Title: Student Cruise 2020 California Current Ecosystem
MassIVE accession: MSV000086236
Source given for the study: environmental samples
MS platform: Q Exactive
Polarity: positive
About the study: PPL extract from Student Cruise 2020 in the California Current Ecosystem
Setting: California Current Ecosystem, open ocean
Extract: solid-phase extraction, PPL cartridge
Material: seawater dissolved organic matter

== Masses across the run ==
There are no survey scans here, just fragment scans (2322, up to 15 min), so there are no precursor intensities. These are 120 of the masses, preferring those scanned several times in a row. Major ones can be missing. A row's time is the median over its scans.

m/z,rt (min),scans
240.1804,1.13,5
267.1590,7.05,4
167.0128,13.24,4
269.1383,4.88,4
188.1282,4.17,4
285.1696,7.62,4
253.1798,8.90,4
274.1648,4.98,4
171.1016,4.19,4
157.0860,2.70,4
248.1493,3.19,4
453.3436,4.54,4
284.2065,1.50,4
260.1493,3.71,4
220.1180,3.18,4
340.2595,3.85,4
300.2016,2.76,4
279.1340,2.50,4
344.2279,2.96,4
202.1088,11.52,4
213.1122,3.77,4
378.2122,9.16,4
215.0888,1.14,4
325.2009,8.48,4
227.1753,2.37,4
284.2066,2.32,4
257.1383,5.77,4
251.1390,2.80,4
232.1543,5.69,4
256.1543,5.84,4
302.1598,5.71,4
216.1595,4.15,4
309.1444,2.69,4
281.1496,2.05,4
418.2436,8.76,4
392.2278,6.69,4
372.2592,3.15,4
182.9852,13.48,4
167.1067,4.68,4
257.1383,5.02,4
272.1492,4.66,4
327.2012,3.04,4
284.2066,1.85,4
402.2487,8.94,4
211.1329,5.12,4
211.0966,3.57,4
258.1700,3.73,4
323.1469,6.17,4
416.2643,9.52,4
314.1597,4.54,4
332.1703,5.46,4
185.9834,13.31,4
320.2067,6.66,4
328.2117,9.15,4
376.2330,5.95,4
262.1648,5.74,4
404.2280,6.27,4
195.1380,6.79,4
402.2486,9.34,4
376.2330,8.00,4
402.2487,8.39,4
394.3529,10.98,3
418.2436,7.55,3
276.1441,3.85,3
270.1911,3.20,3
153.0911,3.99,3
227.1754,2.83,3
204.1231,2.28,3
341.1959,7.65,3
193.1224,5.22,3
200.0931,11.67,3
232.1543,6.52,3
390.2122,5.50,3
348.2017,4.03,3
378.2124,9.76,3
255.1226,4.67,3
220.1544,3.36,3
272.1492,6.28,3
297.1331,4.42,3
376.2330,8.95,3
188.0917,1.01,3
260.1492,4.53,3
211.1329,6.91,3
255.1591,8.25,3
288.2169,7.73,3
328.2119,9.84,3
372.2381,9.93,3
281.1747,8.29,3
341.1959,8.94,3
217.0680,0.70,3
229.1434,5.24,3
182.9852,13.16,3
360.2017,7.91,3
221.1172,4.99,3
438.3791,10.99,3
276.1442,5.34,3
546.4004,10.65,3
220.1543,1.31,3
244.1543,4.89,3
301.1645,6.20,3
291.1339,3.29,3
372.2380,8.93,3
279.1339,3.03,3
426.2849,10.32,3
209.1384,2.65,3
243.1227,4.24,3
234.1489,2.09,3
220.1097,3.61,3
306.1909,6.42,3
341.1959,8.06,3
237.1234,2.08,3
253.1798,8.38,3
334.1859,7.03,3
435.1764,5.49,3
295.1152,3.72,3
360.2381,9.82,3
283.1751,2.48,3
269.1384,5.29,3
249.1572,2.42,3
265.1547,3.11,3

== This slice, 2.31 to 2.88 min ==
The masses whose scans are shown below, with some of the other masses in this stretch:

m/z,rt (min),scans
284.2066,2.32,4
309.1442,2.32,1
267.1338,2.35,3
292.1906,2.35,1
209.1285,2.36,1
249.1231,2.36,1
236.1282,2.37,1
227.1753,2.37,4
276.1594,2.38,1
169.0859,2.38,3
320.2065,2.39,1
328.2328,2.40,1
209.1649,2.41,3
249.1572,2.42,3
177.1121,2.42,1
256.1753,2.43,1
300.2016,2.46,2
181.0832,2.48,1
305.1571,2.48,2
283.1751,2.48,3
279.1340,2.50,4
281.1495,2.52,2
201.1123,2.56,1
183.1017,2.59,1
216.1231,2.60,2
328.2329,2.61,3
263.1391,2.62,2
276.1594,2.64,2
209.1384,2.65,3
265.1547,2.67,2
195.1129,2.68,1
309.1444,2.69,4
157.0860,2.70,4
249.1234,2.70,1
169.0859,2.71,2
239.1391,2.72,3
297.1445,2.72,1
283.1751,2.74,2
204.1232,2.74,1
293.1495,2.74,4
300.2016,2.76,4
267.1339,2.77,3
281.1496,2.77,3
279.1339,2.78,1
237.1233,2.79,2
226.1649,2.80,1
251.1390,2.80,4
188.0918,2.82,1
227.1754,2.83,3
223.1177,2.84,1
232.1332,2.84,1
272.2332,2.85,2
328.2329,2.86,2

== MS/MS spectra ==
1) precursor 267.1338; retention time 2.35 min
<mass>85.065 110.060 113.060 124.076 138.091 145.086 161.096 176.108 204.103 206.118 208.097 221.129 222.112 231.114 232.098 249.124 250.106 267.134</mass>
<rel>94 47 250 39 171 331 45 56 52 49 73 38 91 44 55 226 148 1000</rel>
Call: Tentative composition C13H19N2O4+.
Peak formulas, by exact mass: m/z 85.065 C5H9O+ | m/z 110.060 C6H8NO+ | m/z 113.060 C6H9O2+ | m/z 124.076 C7H10NO+ | m/z 138.091 C8H12NO+ | m/z 145.086 C7H13O3+ | m/z 161.096 C11H13O+ | m/z 176.108 C11H14NO+ | m/z 204.103 C12H14NO2+ | m/z 206.118 C12H16NO2+ | m/z 208.097 C11H14NO3+ | m/z 221.129 C12H17N2O2+ | m/z 231.114 C13H15N2O2+ | m/z 232.098 C13H14NO3+ | m/z 249.124 C13H17N2O3+ | m/z 267.134 C13H19N2O4+ (precursor)

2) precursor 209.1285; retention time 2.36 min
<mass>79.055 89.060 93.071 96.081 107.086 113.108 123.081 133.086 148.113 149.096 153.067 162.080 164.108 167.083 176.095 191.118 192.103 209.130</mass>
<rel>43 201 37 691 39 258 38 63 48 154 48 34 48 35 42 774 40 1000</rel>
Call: Tentative composition C11H17N2O2+. This spectrum alone may not be enough to confirm it.
Peak formulas, by exact mass: m/z 79.055 C6H7+ | m/z 93.071 C7H9+ | m/z 96.081 C6H10N+ | m/z 107.086 C8H11+ | m/z 113.108 C6H13N2+ | m/z 148.113 C10H14N+ | m/z 149.096 C10H13O+ | m/z 153.067 C7H9N2O2+ | m/z 164.108 C10H14NO+ | m/z 167.083 C8H11N2O2+ | m/z 191.118 C11H15N2O+ | m/z 192.103 C11H14NO2+ | m/z 209.130 C11H17N2O2+ (precursor)

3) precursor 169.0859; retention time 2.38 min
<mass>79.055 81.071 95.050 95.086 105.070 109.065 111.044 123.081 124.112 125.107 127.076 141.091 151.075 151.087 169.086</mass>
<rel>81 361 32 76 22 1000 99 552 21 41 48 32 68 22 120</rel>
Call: Composition C9H13O3+; not identified further.
Peak formulas, by exact mass: m/z 79.055 C6H7+ | m/z 81.071 C6H9+ | m/z 95.086 C7H11+ | m/z 109.065 C7H9O+ | m/z 111.044 C6H7O2+ | m/z 127.076 C7H11O2+ | m/z 151.075 C9H11O2+ | m/z 169.086 C9H13O3+ (precursor)

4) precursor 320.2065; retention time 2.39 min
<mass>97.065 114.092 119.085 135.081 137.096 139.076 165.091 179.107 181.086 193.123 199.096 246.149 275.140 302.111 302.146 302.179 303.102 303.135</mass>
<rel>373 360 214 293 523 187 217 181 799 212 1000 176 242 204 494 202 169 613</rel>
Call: Small ions: 135.081 C9H11O+, 114.092 C6H12NO+, 97.065 C6H9O+. No formula scored well. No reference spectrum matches.

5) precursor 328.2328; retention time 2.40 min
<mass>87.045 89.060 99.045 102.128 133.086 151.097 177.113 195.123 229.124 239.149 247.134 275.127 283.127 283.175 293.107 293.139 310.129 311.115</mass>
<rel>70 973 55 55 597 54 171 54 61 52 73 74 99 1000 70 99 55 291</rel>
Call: C14H34NO7+; most likely C14H30O7 as [M+NH4]+. No structure assigned. Class: Organooxygen compounds.
Peak formulas, by exact mass: m/z 87.045 C4H7O2+ | m/z 89.060 C4H9O2+ | m/z 99.045 C5H7O2+ | m/z 133.086 C6H13O3+ | m/z 151.097 C6H15O4+ | m/z 177.113 C8H17O4+ | m/z 195.123 C8H19O5+ | m/z 239.149 C10H23O6+ | m/z 283.175 C12H27O7+

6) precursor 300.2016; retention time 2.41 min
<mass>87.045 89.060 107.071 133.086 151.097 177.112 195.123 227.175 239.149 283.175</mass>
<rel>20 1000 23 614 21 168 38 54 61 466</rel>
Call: Hexaethylene glycol, OCCOCCOCCOCCOCCOCCO; C12H26O7, [M+NH4]+. No standard was run. Class: Organooxygen compounds.
Peak formulas, by exact mass: m/z 89.060 C4H9O2+ | m/z 133.086 C6H13O3+
Possible structures for C12H26O7 [M+NH4]+ (probability): Hexaethylene glycol, OCCOCCOCCOCCOCCOCCO 0.95 | something else 0.05

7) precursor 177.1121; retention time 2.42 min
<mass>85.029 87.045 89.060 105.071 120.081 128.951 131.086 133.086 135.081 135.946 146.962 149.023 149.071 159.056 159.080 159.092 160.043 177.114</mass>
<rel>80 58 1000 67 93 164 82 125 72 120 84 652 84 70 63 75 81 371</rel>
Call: Composition C8H17O4+; not identified further.
Peak formulas, by exact mass: m/z 85.029 C4H5O2+ | m/z 87.045 C4H7O2+ | m/z 89.060 C4H9O2+ | m/z 105.071 C8H9+ | m/z 133.086 C6H13O3+ | m/z 177.114 C8H17O4+ (precursor)

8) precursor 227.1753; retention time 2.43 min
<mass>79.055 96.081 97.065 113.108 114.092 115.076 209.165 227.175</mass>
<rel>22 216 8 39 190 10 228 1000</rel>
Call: Composition C12H23N2O2+; not identified further.
Peak formulas, by exact mass: m/z 79.055 C6H7+ | m/z 96.081 C6H10N+ | m/z 113.108 C6H13N2+ | m/z 114.092 C6H12NO+ | m/z 115.076 C6H11O2+ | m/z 209.165 C12H21N2O+ | m/z 227.175 C12H23N2O2+ (precursor)

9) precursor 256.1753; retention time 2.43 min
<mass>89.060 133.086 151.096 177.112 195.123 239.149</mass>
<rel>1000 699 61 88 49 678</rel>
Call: pentaethylene glycol, OCCOCCOCCOCCOCCO; C10H22O6, [M+NH4]+. No standard was run. Class: Organooxygen compounds.
Peak formulas, by exact mass: m/z 89.060 C4H9O2+ | m/z 133.086 C6H13O3+ | m/z 151.096 C6H15O4+ | m/z 177.112 C8H17O4+ | m/z 195.123 C8H19O5+
Possible structures for C10H22O6 [M+NH4]+ (probability): pentaethylene glycol, OCCOCCOCCOCCOCCO 0.91 | something else 0.09

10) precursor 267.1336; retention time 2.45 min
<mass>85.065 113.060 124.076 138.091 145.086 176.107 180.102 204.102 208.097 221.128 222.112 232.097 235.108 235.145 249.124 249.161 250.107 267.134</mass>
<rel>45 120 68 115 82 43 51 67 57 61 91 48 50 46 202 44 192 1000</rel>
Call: Composition C13H19N2O4+; not identified further.
Peak formulas, by exact mass: m/z 85.065 C5H9O+ | m/z 113.060 C6H9O2+ | m/z 124.076 C7H10NO+ | m/z 138.091 C8H12NO+ | m/z 145.086 C7H13O3+ | m/z 176.107 C11H14NO+ | m/z 180.102 C10H14NO2+ | m/z 204.102 C12H14NO2+ | m/z 208.097 C11H14NO3+ | m/z 221.128 C12H17N2O2+ | m/z 232.097 C13H14NO3+ | m/z 235.108 C12H15N2O3+ | m/z 249.124 C13H17N2O3+ | m/z 267.134 C13H19N2O4+ (precursor)

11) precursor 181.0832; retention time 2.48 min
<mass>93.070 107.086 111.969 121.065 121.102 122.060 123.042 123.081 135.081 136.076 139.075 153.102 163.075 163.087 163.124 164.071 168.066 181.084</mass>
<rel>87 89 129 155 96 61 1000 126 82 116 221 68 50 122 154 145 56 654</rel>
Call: Tentative composition C8H14NaO3+.
Peak formulas, by exact mass: m/z 93.070 C7H9+ | m/z 107.086 C8H11+ | m/z 121.065 C8H9O+ | m/z 123.042 C5H8NaO2+ | m/z 139.075 C8H11O2+ | m/z 181.084 C8H14NaO3+ (precursor)
Possible structures for C8H14O3 [M+Na]+ (probability): 1-hydroxypropyl 2-methylbut-2-enoate, CC=C(C)C(=O)OC(O)CC 0.22 | 1-hydroxypropyl 3-methylbut-2-enoate, CCC(O)OC(=O)C=C(C)C 0.07 | 4-hydroxy-4-methylheptane-2,6-dione, CC(=O)CC(C)(O)CC(C)=O 0.04 | something else 0.67

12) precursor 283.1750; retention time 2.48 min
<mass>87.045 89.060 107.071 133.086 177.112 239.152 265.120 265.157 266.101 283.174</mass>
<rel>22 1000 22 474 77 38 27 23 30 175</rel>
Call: Comes out with scan 6, and together they fit one molecule, C12H26O7, as [M+NH4]+ there and [M+H]+ here. Putatively Hexaethylene glycol (C12H26O7, [M+H]+): OCCOCCOCCOCCOCCOCCO.
Peak formulas, by exact mass: m/z 87.045 C4H7O2+ | m/z 89.060 C4H9O2+ | m/z 133.086 C6H13O3+ | m/z 177.112 C8H17O4+ | m/z 283.174 C12H27O7+ (precursor)

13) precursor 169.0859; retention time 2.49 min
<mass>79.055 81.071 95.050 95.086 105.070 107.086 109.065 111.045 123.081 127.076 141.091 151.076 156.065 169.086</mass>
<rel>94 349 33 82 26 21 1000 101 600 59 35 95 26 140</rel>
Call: Composition C9H13O3+; not identified further.
Peak formulas, by exact mass: m/z 79.055 C6H7+ | m/z 81.071 C6H9+ | m/z 95.086 C7H11+ | m/z 109.065 C7H9O+ | m/z 111.045 C6H7O2+ | m/z 127.076 C7H11O2+ | m/z 151.076 C9H11O2+ | m/z 169.086 C9H13O3+ (precursor)

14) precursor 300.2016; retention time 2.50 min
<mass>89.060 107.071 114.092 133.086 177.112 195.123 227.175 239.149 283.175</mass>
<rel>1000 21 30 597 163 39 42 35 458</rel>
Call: Hexaethylene glycol, OCCOCCOCCOCCOCCOCCO; C12H26O7, [M+NH4]+. No standard was run.
Peak formulas, by exact mass: m/z 89.060 C4H9O2+ | m/z 133.086 C6H13O3+ | m/z 283.175 C12H27O7+
Possible structures for C12H26O7 [M+NH4]+ (probability): Hexaethylene glycol, OCCOCCOCCOCCOCCOCCO 0.95 | something else 0.05

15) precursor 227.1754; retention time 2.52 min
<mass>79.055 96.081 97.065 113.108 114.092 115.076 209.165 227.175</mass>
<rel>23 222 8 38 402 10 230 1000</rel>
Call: Composition C12H23N2O2+; not identified further.
Peak formulas, by exact mass: m/z 79.055 C6H7+ | m/z 96.081 C6H10N+ | m/z 113.108 C6H13N2+ | m/z 114.092 C6H12NO+ | m/z 209.165 C12H21N2O+ | m/z 227.175 C12H23N2O2+ (precursor)

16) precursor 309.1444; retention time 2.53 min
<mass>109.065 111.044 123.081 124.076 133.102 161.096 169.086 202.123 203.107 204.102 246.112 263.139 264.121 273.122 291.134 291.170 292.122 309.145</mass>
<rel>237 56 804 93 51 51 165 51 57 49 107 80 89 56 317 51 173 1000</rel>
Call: Composition C15H21N2O5+; not identified further.
Peak formulas, by exact mass: m/z 109.065 C7H9O+ | m/z 111.044 C6H7O2+ | m/z 124.076 C7H10NO+ | m/z 133.102 C10H13+ | m/z 161.096 C11H13O+ | m/z 169.086 C9H13O3+ | m/z 202.123 C13H16NO+ | m/z 203.107 C13H15O2+ | m/z 204.102 C12H14NO2+ | m/z 309.145 C15H21N2O5+ (precursor)

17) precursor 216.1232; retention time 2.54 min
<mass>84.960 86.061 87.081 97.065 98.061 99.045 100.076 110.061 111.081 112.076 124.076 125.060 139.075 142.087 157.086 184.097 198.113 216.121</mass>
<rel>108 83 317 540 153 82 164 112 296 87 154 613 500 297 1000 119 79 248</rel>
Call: Composition C10H18NO4+; not identified further.
Peak formulas, by exact mass: m/z 86.061 C4H8NO+ | m/z 87.081 C5H11O+ | m/z 97.065 C6H9O+ | m/z 98.061 C5H8NO+ | m/z 99.045 C5H7O2+ | m/z 100.076 C5H10NO+ | m/z 110.061 C6H8NO+ | m/z 111.081 C7H11O+ | m/z 112.076 C6H10NO+ | m/z 124.076 C7H10NO+ | m/z 125.060 C7H9O2+ | m/z 139.075 C8H11O2+ | m/z 142.087 C7H12NO2+ | m/z 157.086 C8H13O3+ | m/z 184.097 C9H14NO3+ | m/z 198.113 C10H16NO3+ | m/z 216.121 C10H18NO4+ (precursor)

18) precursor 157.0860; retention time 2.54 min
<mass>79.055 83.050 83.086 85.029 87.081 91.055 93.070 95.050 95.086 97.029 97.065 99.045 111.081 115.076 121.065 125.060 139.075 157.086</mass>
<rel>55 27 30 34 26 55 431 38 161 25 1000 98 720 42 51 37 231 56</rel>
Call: Composition C8H13O3+; not identified further. Class: Lactones.
Peak formulas, by exact mass: m/z 79.055 C6H7+ | m/z 91.055 C7H7+ | m/z 93.070 C7H9+ | m/z 95.086 C7H11+ | m/z 97.065 C6H9O+ | m/z 99.045 C5H7O2+ | m/z 111.081 C7H11O+ | m/z 115.076 C6H11O2+ | m/z 121.065 C8H9O+ | m/z 139.075 C8H11O2+ | m/z 157.086 C8H13O3+ (precursor)

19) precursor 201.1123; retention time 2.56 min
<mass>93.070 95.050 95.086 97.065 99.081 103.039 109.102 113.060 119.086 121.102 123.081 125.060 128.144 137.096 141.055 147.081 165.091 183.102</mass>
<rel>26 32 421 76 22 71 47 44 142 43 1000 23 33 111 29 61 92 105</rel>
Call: Composition C10H17O4+; not identified further.
Peak formulas, by exact mass: m/z 95.086 C7H11+ | m/z 97.065 C6H9O+ | m/z 103.039 C4H7O3+ | m/z 109.102 C8H13+ | m/z 113.060 C6H9O2+ | m/z 119.086 C9H11+ | m/z 147.081 C10H11O+ | m/z 165.091 C10H13O2+ | m/z 183.102 C10H15O3+

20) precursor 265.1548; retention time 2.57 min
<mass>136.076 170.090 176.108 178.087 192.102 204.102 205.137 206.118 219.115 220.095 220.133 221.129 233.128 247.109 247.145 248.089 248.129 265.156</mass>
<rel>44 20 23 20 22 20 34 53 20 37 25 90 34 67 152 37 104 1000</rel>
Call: Composition C14H21N2O3+; not identified further.
Peak formulas, by exact mass: m/z 136.076 C8H10NO+ | m/z 176.108 C11H14NO+ | m/z 178.087 C10H12NO2+ | m/z 192.102 C11H14NO2+ | m/z 204.102 C12H14NO2+ | m/z 206.118 C12H16NO2+ | m/z 220.133 C13H18NO2+ | m/z 221.129 C12H17N2O2+ | m/z 247.145 C14H19N2O2+ | m/z 248.129 C14H18NO3+ | m/z 265.156 C14H21N2O3+ (precursor)

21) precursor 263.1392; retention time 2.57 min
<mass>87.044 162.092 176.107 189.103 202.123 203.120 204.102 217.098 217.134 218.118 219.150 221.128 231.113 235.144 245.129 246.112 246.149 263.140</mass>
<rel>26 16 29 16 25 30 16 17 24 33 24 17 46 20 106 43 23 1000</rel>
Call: Composition C14H19N2O3+; not identified further.
Peak formulas, by exact mass: m/z 87.044 C4H7O2+ | m/z 162.092 C10H12NO+ | m/z 176.107 C11H14NO+ | m/z 189.103 C11H13N2O+ | m/z 202.123 C13H16NO+ | m/z 204.102 C12H14NO2+ | m/z 217.098 C12H13N2O2+ | m/z 217.134 C13H17N2O+ | m/z 218.118 C13H16NO2+ | m/z 219.150 C13H19N2O+ | m/z 221.128 C12H17N2O2+ | m/z 231.113 C13H15N2O2+ | m/z 235.144 C13H19N2O2+ | m/z 245.129 C14H17N2O2+ | m/z 263.140 C14H19N2O3+ (precursor)

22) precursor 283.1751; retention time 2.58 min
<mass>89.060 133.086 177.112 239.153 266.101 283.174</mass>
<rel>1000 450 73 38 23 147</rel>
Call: Appears at about the same time as scan 6, and together they fit one molecule, C12H26O7, as [M+NH4]+ there and [M+H]+ here. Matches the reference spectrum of Hexaethylene glycol. Formula C12H26O7, ion [M+H]+, structure OCCOCCOCCOCCOCCOCCO.
Peak formulas, by exact mass: m/z 89.060 C4H9O2+ | m/z 133.086 C6H13O3+ | m/z 177.112 C8H17O4+ | m/z 283.174 C12H27O7+ (precursor)

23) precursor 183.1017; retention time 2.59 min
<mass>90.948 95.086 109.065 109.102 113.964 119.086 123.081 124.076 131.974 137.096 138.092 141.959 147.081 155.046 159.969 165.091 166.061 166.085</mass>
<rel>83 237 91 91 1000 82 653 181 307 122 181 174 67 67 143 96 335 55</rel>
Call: C10H15O3+; most likely C10H14O3 as [M+H]+. No structure assigned. Much of the strong signal is not assigned to this ion.

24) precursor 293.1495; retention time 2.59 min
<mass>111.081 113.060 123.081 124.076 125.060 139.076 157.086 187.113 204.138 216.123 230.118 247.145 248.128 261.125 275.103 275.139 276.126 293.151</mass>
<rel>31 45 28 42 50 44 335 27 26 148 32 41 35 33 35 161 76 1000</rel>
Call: Composition C15H21N2O4+; not identified further.
Peak formulas, by exact mass: m/z 111.081 C7H11O+ | m/z 113.060 C6H9O2+ | m/z 124.076 C7H10NO+ | m/z 125.060 C7H9O2+ | m/z 139.076 C8H11O2+ | m/z 157.086 C8H13O3+ | m/z 187.113 C13H15O+ | m/z 204.138 C13H18NO+ | m/z 216.123 C10H18NO4+ | m/z 230.118 C14H16NO2+ | m/z 247.145 C14H19N2O2+ | m/z 248.128 C14H18NO3+ | m/z 261.125 C14H17N2O3+ | m/z 275.139 C15H19N2O3+ | m/z 293.151 C15H21N2O4+ (precursor)

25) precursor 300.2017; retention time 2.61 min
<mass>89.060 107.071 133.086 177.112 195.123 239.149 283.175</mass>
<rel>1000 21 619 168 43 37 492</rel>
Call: Hexaethylene glycol, OCCOCCOCCOCCOCCOCCO; C12H26O7, [M+NH4]+. No standard was run. Class: Organooxygen compounds.
Peak formulas, by exact mass: m/z 89.060 C4H9O2+ | m/z 133.086 C6H13O3+ | m/z 195.123 C8H19O5+
Possible structures for C12H26O7 [M+NH4]+ (probability): Hexaethylene glycol, OCCOCCOCCOCCOCCOCCO 0.95 | something else 0.05

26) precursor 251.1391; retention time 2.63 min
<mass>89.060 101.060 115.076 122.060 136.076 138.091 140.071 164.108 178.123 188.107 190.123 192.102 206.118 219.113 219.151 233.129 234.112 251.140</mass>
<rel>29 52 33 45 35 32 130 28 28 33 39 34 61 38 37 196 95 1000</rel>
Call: Composition C13H19N2O3+; not identified further.
Peak formulas, by exact mass: m/z 101.060 C5H9O2+ | m/z 115.076 C6H11O2+ | m/z 122.060 C7H8NO+ | m/z 136.076 C8H10NO+ | m/z 138.091 C8H12NO+ | m/z 140.071 C7H10NO2+ | m/z 164.108 C10H14NO+ | m/z 178.123 C11H16NO+ | m/z 188.107 C12H14NO+ | m/z 190.123 C12H16NO+ | m/z 192.102 C11H14NO2+ | m/z 206.118 C12H16NO2+ | m/z 219.113 C12H15N2O2+ | m/z 233.129 C13H17N2O2+ | m/z 234.112 C13H16NO3+ | m/z 251.140 C13H19N2O3+ (precursor)

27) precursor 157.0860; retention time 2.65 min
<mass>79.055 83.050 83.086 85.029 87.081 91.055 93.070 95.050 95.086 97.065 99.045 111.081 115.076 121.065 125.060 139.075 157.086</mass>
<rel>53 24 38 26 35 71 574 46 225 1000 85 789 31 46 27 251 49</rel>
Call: Composition C8H13O3+; not identified further.
Peak formulas, by exact mass: m/z 79.055 C6H7+ | m/z 91.055 C7H7+ | m/z 93.070 C7H9+ | m/z 95.050 C6H7O+ | m/z 95.086 C7H11+ | m/z 97.065 C6H9O+ | m/z 99.045 C5H7O2+ | m/z 111.081 C7H11O+ | m/z 121.065 C8H9O+ | m/z 139.075 C8H11O2+ | m/z 157.086 C8H13O3+ (precursor)

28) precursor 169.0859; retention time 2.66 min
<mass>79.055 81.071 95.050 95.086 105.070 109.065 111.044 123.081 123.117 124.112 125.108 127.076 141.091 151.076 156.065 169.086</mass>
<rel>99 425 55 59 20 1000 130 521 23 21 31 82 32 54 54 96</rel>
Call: C9H13O3+; most likely C9H12O3 as [M+H]+. No structure assigned.
Peak formulas, by exact mass: m/z 79.055 C6H7+ | m/z 81.071 C6H9+ | m/z 95.050 C6H7O+ | m/z 95.086 C7H11+ | m/z 109.065 C7H9O+ | m/z 111.044 C6H7O2+ | m/z 127.076 C7H11O2+ | m/z 151.076 C9H11O2+ | m/z 169.086 C9H13O3+ (precursor)
Possible structures for C9H12O3 [M+H]+ (probability): 3-methyl-2-(3-oxobutyl)-2H-furan-5-one, CC(=O)CCC1OC(=O)C=C1C 0.24 | CC(=O)CCC1=C(C)COC1=O (in silico) 0.08 | 3,5-dimethyl-5-(2-oxopropyl)furan-2-one, CC(=O)CC1(C)C=C(C)C(=O)O1 0.05 | 2-(3-oxobutyl)cyclopentane-1,3-dione, CC(=O)CCC1C(=O)CCC1=O 0.03 | something else 0.60

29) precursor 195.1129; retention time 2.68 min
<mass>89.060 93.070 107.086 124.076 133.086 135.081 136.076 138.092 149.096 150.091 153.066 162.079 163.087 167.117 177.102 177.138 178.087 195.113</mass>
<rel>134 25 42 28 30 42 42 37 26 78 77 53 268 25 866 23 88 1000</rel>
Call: Composition C10H15N2O2+; not identified further.
Peak formulas, by exact mass: m/z 107.086 C8H11+ | m/z 135.081 C9H11O+ | m/z 136.076 C8H10NO+ | m/z 138.092 C8H12NO+ | m/z 150.091 C9H12NO+ | m/z 153.066 C7H9N2O2+ | m/z 163.087 C9H11N2O+ | m/z 177.102 C10H13N2O+ | m/z 178.087 C10H12NO2+ | m/z 195.113 C10H15N2O2+ (precursor)

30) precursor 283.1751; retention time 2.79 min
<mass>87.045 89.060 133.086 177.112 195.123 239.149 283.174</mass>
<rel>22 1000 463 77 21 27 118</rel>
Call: Elutes with scan 25, and together they fit one molecule, C12H26O7, as [M+NH4]+ there and [M+H]+ here. C12H26O7, seen as [M+H]+. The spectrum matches Hexaethylene glycol, OCCOCCOCCOCCOCCOCCO (MSI level 2).
Peak formulas, by exact mass: m/z 87.045 C4H7O2+ | m/z 89.060 C4H9O2+ | m/z 133.086 C6H13O3+ | m/z 177.112 C8H17O4+ | m/z 195.123 C8H19O5+ | m/z 239.149 C10H23O6+ | m/z 283.174 C12H27O7+ (precursor)

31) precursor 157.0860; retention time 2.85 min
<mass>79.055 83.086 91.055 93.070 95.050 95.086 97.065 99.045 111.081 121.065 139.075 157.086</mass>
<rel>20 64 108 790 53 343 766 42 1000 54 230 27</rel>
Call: C8H13O3+; most likely C8H12O3 as [M+H]+. No structure assigned. Class: Lactones.
Peak formulas, by exact mass: m/z 83.086 C6H11+ | m/z 91.055 C7H7+ | m/z 93.070 C7H9+ | m/z 95.050 C6H7O+ | m/z 95.086 C7H11+ | m/z 97.065 C6H9O+ | m/z 99.045 C5H7O2+ | m/z 111.081 C7H11O+ | m/z 121.065 C8H9O+ | m/z 139.075 C8H11O2+ | m/z 157.086 C8H13O3+ (precursor)
Possible structures for C8H12O3 [M+H]+ (probability): 4-(3-oxobutyl)oxolan-2-one, CC(=O)CCC1COC(=O)C1 0.14 | 5-(3-oxobutyl)oxolan-2-one, CC(=O)CCC1CCC(=O)O1 0.07 | 5,5-dimethyl-3,3a,6,6a-tetrahydrofuro[3,2-b]furan-2-one, CC1(C)CC2OC(=O)CC2O1 0.06 | something else 0.73

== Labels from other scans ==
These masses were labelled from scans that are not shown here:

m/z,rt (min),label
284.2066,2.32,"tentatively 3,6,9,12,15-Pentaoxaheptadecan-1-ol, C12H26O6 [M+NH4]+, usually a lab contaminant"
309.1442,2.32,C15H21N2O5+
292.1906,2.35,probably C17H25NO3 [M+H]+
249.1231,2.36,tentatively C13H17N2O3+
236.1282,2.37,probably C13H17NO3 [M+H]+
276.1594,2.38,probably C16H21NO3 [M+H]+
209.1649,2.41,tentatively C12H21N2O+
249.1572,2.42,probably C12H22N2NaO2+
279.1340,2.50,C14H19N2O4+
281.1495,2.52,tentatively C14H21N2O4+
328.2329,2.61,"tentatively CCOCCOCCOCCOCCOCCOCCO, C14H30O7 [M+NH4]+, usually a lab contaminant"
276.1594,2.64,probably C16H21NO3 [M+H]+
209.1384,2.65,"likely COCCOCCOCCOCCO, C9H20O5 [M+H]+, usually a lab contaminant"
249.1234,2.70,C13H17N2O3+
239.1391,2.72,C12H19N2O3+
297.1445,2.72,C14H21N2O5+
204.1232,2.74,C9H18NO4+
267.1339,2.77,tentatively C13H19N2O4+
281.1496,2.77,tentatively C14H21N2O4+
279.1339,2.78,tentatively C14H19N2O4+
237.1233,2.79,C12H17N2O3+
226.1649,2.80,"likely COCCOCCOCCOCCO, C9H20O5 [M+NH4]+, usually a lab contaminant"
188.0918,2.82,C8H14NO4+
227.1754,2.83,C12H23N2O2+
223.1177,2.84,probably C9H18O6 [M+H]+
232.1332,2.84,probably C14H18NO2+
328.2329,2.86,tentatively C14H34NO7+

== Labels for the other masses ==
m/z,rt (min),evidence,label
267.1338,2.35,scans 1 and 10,tentatively C13H19N2O4+
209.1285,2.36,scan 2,tentatively C11H17N2O2+
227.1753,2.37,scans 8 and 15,C12H23N2O2+
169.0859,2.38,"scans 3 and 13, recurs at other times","C9H13O3+ (perhaps background, or a peak's tail)"
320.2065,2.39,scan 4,unknown
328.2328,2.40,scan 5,probably C14H30O7 [M+NH4]+
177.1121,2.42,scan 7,C8H17O4+
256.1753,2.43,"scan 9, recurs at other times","pentaethylene glycol, C10H22O6 [M+NH4]+, usually a lab contaminant (perhaps background, or a peak's tail)"
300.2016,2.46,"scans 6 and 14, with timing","probably [M+NH4]+ of the molecule that gives 283.1751 (putatively Hexaethylene glycol), usually a lab contaminant"
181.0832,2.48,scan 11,tentatively C8H14NaO3+
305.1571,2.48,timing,"probably [M+Na]+ of the molecule that gives 283.1751 (putatively Hexaethylene glycol), usually a lab contaminant"
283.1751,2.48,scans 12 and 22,"putatively Hexaethylene glycol, C12H26O7 [M+H]+, usually a lab contaminant"
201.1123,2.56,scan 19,C10H17O4+
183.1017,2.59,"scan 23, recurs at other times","probably C10H14O3 [M+H]+ (the spectrum may be mixed) (perhaps background, or a peak's tail)"
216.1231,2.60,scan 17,C10H18NO4+
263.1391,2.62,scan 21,C14H19N2O3+
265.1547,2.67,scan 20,C14H21N2O3+
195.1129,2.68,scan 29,C10H15N2O2+
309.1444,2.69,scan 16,C15H21N2O5+
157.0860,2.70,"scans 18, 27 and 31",probably C8H12O3 [M+H]+
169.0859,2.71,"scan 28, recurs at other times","probably C9H12O3 [M+H]+ (perhaps background, or a peak's tail)"
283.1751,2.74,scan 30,"putatively Hexaethylene glycol, C12H26O7 [M+H]+, usually a lab contaminant"
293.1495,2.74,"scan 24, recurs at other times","C15H21N2O4+ (perhaps background, or a peak's tail)"
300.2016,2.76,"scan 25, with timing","probably [M+NH4]+ of the molecule that gives 283.1751 (putatively Hexaethylene glycol), usually a lab contaminant"
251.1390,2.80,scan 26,C13H19N2O3+
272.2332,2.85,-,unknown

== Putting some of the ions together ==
- At 2.48 min, 3 masses probably come from one molecule, putatively Hexaethylene glycol (C12H26O7), usually a lab contaminant: 283.1751 [M+H]+, 305.1571 [M+Na]+ and 300.2016 [M+NH4]+.
- At 2.74 min, 2 masses probably come from one molecule, putatively Hexaethylene glycol (C12H26O7), usually a lab contaminant: 283.1751 [M+H]+ and 300.2016 [M+NH4]+.